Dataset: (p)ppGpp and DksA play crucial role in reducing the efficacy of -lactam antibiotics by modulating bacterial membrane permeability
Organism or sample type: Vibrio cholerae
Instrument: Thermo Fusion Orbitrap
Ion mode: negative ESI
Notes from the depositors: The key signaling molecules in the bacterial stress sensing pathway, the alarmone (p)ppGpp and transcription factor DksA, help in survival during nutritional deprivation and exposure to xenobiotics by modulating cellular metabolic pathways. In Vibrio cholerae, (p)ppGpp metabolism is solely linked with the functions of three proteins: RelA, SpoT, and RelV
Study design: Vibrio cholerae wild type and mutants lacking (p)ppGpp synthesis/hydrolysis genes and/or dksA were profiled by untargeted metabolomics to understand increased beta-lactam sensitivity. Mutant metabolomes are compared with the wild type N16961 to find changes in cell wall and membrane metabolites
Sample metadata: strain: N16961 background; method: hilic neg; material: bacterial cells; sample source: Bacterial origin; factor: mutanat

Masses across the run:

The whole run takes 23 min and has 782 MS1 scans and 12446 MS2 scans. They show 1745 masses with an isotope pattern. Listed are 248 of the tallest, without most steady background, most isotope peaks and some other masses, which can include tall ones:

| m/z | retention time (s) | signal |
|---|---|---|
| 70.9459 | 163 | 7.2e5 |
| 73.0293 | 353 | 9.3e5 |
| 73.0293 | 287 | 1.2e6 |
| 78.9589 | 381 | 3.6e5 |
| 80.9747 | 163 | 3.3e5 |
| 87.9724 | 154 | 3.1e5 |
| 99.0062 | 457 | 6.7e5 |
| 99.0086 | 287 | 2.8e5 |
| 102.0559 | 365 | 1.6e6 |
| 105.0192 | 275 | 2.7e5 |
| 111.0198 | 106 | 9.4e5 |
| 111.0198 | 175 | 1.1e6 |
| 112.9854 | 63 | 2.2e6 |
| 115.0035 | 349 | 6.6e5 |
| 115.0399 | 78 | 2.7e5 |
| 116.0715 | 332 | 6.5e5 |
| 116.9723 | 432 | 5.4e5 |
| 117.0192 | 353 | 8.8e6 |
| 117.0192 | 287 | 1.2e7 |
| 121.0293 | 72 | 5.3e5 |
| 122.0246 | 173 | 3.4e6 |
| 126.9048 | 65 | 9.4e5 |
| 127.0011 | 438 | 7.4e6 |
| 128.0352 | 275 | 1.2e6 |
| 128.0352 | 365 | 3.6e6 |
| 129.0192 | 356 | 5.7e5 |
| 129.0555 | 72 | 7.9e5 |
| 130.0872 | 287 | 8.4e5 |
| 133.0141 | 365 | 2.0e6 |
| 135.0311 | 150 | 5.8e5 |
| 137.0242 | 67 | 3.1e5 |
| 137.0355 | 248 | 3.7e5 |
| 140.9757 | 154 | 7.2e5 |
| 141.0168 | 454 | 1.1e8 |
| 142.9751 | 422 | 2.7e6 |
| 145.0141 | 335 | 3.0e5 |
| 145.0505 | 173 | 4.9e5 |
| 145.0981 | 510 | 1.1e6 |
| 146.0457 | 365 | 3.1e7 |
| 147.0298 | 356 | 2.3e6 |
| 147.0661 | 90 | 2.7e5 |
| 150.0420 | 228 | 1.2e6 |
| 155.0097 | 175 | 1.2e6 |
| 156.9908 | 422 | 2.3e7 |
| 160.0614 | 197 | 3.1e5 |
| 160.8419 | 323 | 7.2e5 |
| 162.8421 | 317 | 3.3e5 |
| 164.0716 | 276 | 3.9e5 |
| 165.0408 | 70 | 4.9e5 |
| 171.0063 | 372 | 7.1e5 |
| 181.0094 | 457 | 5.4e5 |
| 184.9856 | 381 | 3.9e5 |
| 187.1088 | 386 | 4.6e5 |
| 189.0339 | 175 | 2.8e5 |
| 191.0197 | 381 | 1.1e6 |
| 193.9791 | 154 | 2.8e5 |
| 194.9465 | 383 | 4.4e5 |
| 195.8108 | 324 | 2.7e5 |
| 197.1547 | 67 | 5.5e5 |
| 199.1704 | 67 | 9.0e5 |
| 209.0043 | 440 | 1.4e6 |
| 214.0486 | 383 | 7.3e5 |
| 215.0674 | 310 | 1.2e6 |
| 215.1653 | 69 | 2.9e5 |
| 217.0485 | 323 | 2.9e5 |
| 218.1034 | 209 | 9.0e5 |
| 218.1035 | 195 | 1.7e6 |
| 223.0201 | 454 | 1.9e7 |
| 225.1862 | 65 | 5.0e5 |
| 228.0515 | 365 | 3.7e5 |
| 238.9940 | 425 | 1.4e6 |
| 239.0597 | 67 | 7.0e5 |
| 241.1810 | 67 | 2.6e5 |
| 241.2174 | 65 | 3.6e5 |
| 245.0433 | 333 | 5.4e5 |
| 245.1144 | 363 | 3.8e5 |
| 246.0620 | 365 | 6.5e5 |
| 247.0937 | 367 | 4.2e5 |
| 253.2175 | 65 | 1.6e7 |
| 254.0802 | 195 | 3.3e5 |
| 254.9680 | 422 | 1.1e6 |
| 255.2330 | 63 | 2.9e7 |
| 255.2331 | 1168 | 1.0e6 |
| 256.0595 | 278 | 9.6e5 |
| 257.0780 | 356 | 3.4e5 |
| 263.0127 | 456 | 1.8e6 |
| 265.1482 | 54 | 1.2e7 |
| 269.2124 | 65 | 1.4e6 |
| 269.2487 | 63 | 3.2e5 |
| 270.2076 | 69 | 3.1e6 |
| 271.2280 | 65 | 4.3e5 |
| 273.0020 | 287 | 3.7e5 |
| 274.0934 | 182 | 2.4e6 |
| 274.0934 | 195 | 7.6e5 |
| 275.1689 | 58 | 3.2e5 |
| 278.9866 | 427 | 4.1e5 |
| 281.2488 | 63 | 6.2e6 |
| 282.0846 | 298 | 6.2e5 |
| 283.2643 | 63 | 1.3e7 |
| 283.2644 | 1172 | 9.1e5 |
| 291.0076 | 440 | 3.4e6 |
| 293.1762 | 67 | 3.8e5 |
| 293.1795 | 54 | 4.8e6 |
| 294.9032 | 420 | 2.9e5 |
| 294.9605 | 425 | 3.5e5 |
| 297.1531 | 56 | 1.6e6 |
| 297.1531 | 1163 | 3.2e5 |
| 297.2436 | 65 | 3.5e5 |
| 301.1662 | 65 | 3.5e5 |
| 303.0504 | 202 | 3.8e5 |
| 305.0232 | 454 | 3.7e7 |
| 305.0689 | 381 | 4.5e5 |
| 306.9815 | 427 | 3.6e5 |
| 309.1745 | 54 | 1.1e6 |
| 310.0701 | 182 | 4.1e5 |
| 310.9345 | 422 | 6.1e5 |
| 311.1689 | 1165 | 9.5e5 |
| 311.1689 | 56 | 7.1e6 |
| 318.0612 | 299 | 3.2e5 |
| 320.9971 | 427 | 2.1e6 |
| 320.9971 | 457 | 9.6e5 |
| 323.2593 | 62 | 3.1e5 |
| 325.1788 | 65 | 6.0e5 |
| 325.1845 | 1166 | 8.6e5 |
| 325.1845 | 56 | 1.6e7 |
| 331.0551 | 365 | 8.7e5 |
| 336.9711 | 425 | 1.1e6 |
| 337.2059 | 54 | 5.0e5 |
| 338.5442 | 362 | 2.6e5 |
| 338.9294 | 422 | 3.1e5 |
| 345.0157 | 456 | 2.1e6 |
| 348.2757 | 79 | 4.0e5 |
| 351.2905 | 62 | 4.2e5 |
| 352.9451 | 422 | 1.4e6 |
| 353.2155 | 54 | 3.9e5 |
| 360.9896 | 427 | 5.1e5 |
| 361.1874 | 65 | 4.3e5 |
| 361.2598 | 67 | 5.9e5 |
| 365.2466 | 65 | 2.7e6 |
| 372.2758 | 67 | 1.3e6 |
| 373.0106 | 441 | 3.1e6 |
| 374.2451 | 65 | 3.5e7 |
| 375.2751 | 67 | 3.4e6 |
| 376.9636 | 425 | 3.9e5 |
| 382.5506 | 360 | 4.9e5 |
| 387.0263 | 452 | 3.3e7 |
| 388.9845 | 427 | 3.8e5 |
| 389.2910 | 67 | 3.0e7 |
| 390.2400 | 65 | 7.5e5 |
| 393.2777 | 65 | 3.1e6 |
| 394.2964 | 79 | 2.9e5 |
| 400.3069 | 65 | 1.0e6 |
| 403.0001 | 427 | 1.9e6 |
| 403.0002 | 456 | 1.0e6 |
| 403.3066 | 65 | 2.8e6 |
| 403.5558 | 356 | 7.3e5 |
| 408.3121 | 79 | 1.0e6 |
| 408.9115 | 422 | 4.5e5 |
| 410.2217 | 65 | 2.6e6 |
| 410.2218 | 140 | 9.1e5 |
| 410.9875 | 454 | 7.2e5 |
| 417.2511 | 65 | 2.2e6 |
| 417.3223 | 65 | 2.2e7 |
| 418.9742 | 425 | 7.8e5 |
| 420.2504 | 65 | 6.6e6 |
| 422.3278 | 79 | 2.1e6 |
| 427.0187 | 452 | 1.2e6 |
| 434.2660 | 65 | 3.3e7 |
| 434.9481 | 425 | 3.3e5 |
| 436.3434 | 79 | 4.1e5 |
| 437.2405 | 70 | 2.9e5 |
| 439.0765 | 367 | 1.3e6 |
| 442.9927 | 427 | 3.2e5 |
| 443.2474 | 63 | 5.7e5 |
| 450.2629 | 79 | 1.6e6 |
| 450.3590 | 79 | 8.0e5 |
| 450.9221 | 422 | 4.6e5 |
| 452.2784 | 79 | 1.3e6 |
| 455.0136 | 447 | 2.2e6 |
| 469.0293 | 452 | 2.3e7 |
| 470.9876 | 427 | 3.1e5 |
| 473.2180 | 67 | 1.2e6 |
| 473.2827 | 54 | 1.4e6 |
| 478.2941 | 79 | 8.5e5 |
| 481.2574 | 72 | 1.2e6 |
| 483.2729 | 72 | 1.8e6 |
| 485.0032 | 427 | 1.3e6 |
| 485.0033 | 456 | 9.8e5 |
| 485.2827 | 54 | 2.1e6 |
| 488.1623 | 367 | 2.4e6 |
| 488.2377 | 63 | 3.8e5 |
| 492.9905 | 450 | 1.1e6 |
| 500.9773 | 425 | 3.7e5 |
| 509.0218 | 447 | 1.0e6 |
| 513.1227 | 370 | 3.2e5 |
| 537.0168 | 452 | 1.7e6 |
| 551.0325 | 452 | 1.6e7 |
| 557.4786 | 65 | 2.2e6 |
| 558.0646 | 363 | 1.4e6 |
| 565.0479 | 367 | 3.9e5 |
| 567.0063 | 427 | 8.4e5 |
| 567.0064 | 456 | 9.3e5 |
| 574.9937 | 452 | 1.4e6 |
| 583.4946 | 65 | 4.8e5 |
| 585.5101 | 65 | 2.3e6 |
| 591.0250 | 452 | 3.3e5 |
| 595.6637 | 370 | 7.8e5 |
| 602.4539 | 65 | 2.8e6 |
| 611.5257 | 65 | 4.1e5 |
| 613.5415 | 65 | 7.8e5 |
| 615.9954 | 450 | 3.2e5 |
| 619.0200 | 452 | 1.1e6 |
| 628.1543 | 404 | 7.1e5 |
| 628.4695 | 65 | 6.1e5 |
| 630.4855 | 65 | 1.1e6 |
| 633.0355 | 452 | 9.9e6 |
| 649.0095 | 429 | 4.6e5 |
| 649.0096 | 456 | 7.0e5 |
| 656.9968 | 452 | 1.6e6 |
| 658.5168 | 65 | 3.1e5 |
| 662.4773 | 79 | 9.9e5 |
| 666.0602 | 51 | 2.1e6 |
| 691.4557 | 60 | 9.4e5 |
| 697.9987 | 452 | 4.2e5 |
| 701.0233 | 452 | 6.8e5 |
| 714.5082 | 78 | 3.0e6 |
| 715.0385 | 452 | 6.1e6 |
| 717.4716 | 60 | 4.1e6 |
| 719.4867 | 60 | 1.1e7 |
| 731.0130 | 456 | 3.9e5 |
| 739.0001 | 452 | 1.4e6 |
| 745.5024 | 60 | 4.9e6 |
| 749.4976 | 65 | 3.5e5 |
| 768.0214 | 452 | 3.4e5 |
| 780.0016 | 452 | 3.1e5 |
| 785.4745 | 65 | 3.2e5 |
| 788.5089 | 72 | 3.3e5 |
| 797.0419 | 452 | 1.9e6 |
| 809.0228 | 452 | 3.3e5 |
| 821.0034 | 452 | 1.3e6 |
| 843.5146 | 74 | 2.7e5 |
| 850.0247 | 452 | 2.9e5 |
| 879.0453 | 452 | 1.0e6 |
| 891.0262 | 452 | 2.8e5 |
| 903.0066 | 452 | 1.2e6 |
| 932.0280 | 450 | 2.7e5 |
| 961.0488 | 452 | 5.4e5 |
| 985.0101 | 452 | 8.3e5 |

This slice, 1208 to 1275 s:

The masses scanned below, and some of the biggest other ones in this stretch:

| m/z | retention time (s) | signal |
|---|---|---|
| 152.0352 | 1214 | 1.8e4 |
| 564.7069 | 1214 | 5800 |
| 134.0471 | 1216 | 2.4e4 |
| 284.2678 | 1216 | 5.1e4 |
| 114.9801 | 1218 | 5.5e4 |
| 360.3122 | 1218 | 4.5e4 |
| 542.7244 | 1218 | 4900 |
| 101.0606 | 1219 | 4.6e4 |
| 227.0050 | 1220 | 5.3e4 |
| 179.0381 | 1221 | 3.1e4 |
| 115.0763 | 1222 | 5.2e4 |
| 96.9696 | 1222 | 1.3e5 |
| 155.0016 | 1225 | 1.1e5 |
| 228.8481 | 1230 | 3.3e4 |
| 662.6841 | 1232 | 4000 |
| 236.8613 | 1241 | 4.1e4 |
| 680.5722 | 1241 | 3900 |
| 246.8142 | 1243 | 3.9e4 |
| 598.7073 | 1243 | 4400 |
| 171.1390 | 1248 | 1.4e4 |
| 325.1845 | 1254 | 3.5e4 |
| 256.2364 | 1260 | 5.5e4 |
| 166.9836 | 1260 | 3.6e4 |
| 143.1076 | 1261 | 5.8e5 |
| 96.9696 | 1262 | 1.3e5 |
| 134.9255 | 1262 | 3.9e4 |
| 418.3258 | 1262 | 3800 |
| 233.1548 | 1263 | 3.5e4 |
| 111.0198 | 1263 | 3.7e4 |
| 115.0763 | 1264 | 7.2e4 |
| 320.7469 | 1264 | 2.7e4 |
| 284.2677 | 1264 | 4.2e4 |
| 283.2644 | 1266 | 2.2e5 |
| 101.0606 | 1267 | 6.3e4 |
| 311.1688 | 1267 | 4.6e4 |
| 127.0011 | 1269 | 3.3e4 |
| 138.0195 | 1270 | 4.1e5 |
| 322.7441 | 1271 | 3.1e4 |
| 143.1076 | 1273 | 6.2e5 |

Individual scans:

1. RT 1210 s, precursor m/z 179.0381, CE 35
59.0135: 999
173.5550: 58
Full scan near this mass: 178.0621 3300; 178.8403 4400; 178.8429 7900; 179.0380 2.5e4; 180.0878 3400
Likely formula C6H12O4S ([M-H]-, ion C6H11O4S-). This scan alone may not settle the call. Estimated probability 0.80.
Peaks: 59.0135 C2H3O2-

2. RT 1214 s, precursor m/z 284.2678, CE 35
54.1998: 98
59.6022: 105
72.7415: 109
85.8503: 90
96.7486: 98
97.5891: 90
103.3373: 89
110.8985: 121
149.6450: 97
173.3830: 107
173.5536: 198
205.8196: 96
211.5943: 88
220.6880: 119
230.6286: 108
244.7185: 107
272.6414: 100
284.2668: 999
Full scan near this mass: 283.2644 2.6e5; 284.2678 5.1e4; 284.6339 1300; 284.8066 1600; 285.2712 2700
The ion is C18H35O2-. What was isolated is the M+1 isotope of that ion.

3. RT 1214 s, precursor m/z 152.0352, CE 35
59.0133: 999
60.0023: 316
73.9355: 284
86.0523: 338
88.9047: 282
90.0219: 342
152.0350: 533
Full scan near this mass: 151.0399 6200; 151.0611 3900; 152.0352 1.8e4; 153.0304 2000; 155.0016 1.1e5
The ion is C7H6NO3-. This scan alone may not settle the call. Much of the strong signal is not assigned to this ion.

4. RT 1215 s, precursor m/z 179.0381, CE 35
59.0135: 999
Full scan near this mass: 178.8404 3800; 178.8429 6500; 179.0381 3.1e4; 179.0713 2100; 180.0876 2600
Likely formula C6H12O4S ([M-H]-, ion C6H11O4S-). This scan alone may not settle the call. Estimated probability 0.84.
Peaks: 59.0135 C2H3O2-

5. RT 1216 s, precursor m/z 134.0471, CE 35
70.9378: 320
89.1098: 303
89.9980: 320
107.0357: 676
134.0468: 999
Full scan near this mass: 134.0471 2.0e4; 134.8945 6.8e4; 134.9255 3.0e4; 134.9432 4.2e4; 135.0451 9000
The ion is C5H4N5-. This scan alone may not settle the call.

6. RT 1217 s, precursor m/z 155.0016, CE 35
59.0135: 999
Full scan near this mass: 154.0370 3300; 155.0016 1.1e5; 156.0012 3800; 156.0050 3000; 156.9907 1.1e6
Tentative composition C3H7O5S-. The call may need more than this one scan. Estimated probability 0.78.
Peaks: 59.0135 C2H3O2- (CH4O3S lost)
Possible structures for C3H8O5S [M-H]- (probability): LLQ, O=S(=O)(O)CC(O)CO: 45%; 2,2-dihydroxypropane-1-sulfonic acid, CC(O)(O)CS(=O)(=O)O: 3%; not listed: 52%

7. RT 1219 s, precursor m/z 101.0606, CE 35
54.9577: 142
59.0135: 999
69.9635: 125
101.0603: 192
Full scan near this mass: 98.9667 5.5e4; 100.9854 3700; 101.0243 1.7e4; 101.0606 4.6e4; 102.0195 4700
Likely formula C5H10O2 ([M-H]-, ion C5H9O2-). This scan alone may not settle the call. Estimated probability 0.74.
Peaks: 59.0135 C2H3O2- (C3H6 lost); 101.0603 precursor

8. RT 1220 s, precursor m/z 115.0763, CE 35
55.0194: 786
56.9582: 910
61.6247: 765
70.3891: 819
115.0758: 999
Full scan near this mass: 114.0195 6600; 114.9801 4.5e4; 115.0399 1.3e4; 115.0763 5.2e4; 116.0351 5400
Tentative composition C6H11O2-. This scan alone may not settle the call. Much of the strong signal is not assigned to this ion. The spectrum may be mixed.

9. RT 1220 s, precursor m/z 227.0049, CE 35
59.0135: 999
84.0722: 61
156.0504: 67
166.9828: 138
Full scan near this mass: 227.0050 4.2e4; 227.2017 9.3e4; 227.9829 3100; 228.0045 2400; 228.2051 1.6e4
Tentative composition C6H11O5S2-. This scan alone may not settle the call. Estimated probability 0.71. The spectrum may be mixed.
Peaks: 59.0135 C2H3O2-; 166.9828 C4H7O3S2- (C2H4O2 lost)

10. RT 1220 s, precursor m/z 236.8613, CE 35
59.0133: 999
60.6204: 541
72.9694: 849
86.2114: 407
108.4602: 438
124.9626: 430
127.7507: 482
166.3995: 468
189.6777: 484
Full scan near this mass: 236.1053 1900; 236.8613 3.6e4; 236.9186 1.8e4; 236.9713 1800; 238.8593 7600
Reads as inorganic or metal-containing ion. This scan alone may not settle the call. Estimated probability 0.78.

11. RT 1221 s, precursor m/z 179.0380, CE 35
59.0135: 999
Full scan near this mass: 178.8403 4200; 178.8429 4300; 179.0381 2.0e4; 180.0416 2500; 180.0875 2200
Likely formula C6H12O4S ([M-H]-, ion C6H11O4S-). This scan alone may not settle the call. Estimated probability 0.84.
Peaks: 59.0135 C2H3O2-

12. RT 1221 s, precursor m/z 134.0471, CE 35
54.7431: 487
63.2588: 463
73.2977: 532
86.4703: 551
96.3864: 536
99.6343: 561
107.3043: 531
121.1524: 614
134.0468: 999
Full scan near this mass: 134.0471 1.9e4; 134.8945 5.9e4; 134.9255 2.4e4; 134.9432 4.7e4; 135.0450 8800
The ion is C5H4N5-. This scan alone may not settle the call. Much of the strong signal is not assigned to this ion.

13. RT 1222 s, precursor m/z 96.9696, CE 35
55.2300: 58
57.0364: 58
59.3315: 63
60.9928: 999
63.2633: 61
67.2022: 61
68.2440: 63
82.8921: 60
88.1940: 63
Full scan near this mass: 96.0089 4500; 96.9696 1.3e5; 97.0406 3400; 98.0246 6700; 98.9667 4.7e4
Tentative composition CH2ClO3-. This scan alone may not settle the call. Estimated probability 0.86.
Peaks: 60.9928 CHO3- (HCl lost)

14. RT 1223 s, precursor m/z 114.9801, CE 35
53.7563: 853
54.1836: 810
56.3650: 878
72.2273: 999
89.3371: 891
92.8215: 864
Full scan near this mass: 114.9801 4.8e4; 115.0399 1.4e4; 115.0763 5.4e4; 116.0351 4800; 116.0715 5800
Tentative composition CH4ClO4-. Another ion of the same compound would help confirm this. Much of the strong signal is not assigned to this ion. The spectrum may be mixed.

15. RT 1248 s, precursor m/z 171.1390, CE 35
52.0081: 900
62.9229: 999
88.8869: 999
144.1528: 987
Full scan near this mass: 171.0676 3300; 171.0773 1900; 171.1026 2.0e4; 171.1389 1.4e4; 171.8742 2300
Tentative composition C10H19O2-. This scan alone may not settle the call. Much of the strong signal is not assigned to this ion. The spectrum may be mixed.

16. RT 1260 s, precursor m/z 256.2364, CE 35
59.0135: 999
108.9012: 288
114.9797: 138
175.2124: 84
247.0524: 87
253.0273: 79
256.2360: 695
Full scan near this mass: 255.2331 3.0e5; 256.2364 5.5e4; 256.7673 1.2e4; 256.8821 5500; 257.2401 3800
The ion is C16H31O2-. What was isolated is the M+1 isotope of that ion. Estimated probability 0.91.

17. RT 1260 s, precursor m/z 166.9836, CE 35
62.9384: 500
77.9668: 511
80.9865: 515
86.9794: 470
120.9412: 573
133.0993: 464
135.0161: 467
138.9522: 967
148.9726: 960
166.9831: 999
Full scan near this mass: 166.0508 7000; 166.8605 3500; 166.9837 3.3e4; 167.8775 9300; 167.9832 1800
Reads as inorganic or metal-containing ion. Estimated probability 0.65.

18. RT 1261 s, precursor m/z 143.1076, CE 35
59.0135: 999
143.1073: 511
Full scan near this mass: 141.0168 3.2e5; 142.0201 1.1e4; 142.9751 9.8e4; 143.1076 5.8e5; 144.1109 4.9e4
Likely formula C8H16O2 ([M-H]-, ion C8H15O2-). Estimated probability 0.79.
Peaks: 59.0135 C2H3O2- (C6H12 lost); 143.1073 precursor
Possible structures for C8H16O2 [M-H]- (probability): octanoate, CCCCCCCC(=O)O: 33%; Hexyl acetate, CCCCCCOC(C)=O: 4%; not listed: 63%

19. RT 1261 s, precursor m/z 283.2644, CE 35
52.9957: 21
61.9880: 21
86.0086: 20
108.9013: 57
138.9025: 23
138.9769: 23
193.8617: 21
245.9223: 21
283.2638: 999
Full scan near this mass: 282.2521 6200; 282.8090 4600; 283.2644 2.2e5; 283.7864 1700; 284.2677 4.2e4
Tentative composition C18H35O2-.

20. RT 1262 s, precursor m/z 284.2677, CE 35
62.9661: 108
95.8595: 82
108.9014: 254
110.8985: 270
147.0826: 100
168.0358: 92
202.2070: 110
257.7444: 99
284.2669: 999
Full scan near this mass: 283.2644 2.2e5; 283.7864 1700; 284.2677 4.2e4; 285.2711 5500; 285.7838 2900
Tentative composition C18H35O2-. What was isolated is the M+1 isotope of that ion.

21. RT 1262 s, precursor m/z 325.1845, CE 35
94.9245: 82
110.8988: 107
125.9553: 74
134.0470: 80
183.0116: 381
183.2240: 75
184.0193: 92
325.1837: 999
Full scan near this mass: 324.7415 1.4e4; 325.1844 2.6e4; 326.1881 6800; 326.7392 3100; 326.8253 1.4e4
[M-H]- of C18H30O3S; a weak lead is Dodecylbenzenesulfonic acid, CCCCCCCCCCCCc1ccc(S(=O)(=O)O)cc1 or something close to it. Estimated probability 0.56.
Peaks: 183.0116 C8H7O3S-; 184.0193 C8H8O3S-•; 325.1837 precursor

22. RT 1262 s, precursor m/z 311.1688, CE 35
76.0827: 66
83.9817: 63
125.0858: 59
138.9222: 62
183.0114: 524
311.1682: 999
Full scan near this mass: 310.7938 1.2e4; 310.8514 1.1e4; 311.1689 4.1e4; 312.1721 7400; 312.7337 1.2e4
Likely formula C17H28O3S ([M-H]-, ion C17H27O3S-). Estimated probability 0.93. Class: Benzene and substituted derivatives. This scan alone may not settle the call.
Peaks: 183.0114 C8H7O3S-; 311.1682 precursor
Possible structures for C17H28O3S [M-H]- (probability): 4-undecan-3-ylbenzenesulfonic acid, CCCCCCCCC(CC)c1ccc(S(=O)(=O)O)cc1: 12%; 4-undecan-6-ylbenzenesulfonic acid, CCCCCC(CCCCC)c1ccc(S(=O)(=O)O)cc1: 10%; C11-LAS, CCCCCCC(CCCC)c1ccc(S(=O)(=O)O)cc1: 6%; 4-undecan-2-ylbenzenesulfonic acid, CCCCCCCCCC(C)c1ccc(S(=O)(=O)O)cc1: 6%; not listed: 66%

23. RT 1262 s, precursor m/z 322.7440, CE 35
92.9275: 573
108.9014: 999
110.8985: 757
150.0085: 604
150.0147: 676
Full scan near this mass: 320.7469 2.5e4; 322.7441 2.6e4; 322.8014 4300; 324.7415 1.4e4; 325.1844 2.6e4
Reads as inorganic or metal-containing ion. Estimated probability 0.80.

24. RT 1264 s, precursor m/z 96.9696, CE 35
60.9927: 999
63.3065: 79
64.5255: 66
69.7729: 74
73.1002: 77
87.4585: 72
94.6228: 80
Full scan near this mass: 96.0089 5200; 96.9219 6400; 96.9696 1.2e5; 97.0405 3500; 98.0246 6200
Tentative composition CH2ClO3-. This scan alone may not settle the call. Estimated probability 0.88.
Peaks: 60.9927 CHO3- (HCl lost)

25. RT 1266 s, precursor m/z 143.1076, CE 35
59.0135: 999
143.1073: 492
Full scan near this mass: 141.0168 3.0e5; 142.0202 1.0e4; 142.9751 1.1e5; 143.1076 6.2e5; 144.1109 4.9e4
Likely formula C8H16O2 ([M-H]-, ion C8H15O2-). This scan alone may not settle the call. Estimated probability 0.74.
Peaks: 59.0135 C2H3O2- (C6H12 lost); 143.1073 precursor
Possible structures for C8H16O2 [M-H]- (probability): Hexyl acetate, CCCCCCOC(C)=O: 22%; not listed: 78%

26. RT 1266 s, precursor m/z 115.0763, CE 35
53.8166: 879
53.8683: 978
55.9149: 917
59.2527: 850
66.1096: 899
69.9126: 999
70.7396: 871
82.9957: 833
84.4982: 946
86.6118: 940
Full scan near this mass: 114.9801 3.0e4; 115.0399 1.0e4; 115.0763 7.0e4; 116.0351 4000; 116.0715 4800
Tentative composition C6H11O2-. This scan alone may not settle the call. Much of the strong signal is not assigned to this ion.

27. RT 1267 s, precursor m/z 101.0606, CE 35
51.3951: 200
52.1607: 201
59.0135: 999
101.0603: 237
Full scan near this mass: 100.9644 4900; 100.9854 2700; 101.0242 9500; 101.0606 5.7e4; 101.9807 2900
Likely formula C5H10O2 ([M-H]-, ion C5H9O2-). This scan alone may not settle the call. Estimated probability 0.71.
Peaks: 59.0135 C2H3O2- (C3H6 lost); 101.0603 precursor
Possible structures for C5H10O2 [M-H]- (probability): Isopropyl acetate, CC(=O)OC(C)C: 25%; Propyl acetate, CCCOC(C)=O: 14%; isovalerate, CC(C)CC(=O)O: 4%; pent-4-ene-2,2-diol, C=CCC(C)(O)O: 3%; not listed: 54%

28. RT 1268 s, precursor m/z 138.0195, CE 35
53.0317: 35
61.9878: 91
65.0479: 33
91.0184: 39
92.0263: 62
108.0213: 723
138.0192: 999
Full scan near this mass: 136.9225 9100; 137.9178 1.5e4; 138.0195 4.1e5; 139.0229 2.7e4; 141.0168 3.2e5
The ion is C6H4NO3-.

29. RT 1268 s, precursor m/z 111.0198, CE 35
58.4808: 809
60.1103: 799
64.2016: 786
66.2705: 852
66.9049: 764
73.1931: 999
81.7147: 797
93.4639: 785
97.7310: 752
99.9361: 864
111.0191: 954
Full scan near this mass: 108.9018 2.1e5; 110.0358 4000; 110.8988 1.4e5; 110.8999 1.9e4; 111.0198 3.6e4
The ion is C4H3N2O2-. This scan alone may not settle the call. Much of the strong signal is not assigned to this ion. The spectrum may be mixed.

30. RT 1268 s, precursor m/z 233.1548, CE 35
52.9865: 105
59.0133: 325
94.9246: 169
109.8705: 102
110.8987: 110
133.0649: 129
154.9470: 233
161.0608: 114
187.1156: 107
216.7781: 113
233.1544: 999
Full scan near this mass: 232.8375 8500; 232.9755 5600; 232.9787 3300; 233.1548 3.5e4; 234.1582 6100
Tentative composition C15H21O2-.

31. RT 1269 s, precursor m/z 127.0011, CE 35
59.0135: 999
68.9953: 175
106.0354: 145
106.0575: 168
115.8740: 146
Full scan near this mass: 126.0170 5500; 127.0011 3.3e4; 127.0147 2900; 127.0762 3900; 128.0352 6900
Tentative composition C3H2F3O2-. This scan alone may not settle the call. Much of the strong signal is not assigned to this ion.

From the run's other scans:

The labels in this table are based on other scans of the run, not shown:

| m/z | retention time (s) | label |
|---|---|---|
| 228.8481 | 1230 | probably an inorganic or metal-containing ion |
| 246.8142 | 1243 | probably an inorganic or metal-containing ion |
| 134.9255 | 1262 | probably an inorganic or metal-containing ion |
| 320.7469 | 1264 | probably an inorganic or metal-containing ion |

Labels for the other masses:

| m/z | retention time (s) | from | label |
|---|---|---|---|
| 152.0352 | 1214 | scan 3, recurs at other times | probably C7H6NO3- (the spectrum may be mixed) (perhaps background, or a peak's tail) |
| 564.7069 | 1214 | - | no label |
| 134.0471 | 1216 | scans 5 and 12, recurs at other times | probably C5H4N5- (perhaps background, or a peak's tail) |
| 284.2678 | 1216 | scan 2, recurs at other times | perhaps an isotope peak of C18H35O2- (perhaps background, or a peak's tail) |
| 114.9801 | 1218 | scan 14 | tentatively CH4ClO4- (the spectrum may be mixed) |
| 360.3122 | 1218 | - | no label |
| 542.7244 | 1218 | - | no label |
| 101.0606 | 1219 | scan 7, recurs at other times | probably C5H10O2 [M-H]- (perhaps background, or a peak's tail) |
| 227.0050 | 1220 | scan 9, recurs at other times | tentatively C6H11O5S2- (the spectrum may be mixed) (perhaps background, or a peak's tail) |
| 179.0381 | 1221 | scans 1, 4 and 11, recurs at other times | probably C6H12O4S [M-H]- (perhaps background, or a peak's tail) |
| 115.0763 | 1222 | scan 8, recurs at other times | tentatively C6H11O2- (the spectrum may be mixed) (perhaps background, or a peak's tail) |
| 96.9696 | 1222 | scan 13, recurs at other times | tentatively CH2ClO3- (perhaps background, or a peak's tail) |
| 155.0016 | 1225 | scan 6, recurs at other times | tentatively C3H7O5S- (perhaps background, or a peak's tail) |
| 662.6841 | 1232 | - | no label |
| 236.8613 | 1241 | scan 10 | probably an inorganic or metal-containing ion |
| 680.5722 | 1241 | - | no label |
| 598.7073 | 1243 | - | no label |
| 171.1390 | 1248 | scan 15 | tentatively C10H19O2- (the spectrum may be mixed) |
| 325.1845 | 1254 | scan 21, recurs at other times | tentatively Dodecylbenzenesulfonic acid or an isomer, C18H30O3S [M-H]-, usually a lab contaminant (perhaps background, or a peak's tail) |
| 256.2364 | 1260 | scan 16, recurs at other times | perhaps an isotope peak of C16H31O2- (perhaps background, or a peak's tail) |
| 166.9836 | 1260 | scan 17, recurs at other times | probably an inorganic or metal-containing ion (perhaps background, or a peak's tail) |
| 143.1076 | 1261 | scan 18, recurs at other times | probably C8H16O2 [M-H]- (perhaps background, or a peak's tail) |
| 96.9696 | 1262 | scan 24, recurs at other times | tentatively CH2ClO3- (perhaps background, or a peak's tail) |
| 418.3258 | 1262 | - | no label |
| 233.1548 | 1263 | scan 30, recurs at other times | tentatively C15H21O2- (perhaps background, or a peak's tail) |
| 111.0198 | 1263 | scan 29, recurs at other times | probably C4H3N2O2- (the spectrum may be mixed) (perhaps background, or a peak's tail) |
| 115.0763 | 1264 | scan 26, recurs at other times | tentatively C6H11O2- (the spectrum may be mixed) (perhaps background, or a peak's tail) |
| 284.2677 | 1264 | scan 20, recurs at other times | perhaps an isotope peak of C18H35O2- (perhaps background, or a peak's tail) |
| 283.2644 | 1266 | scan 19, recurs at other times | tentatively C18H35O2- (perhaps background, or a peak's tail) |
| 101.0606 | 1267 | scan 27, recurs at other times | probably C5H10O2 [M-H]- (perhaps background, or a peak's tail) |
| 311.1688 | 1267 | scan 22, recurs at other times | probably C17H28O3S [M-H]- (perhaps background, or a peak's tail) |
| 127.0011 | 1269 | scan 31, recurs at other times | tentatively C3H2F3O2- (the spectrum may be mixed) (perhaps background, or a peak's tail) |
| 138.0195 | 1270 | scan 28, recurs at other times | probably C6H4NO3- (perhaps background, or a peak's tail) |
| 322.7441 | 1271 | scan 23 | probably an inorganic or metal-containing ion |
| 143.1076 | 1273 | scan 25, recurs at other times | probably C8H16O2 [M-H]- (perhaps background, or a peak's tail) |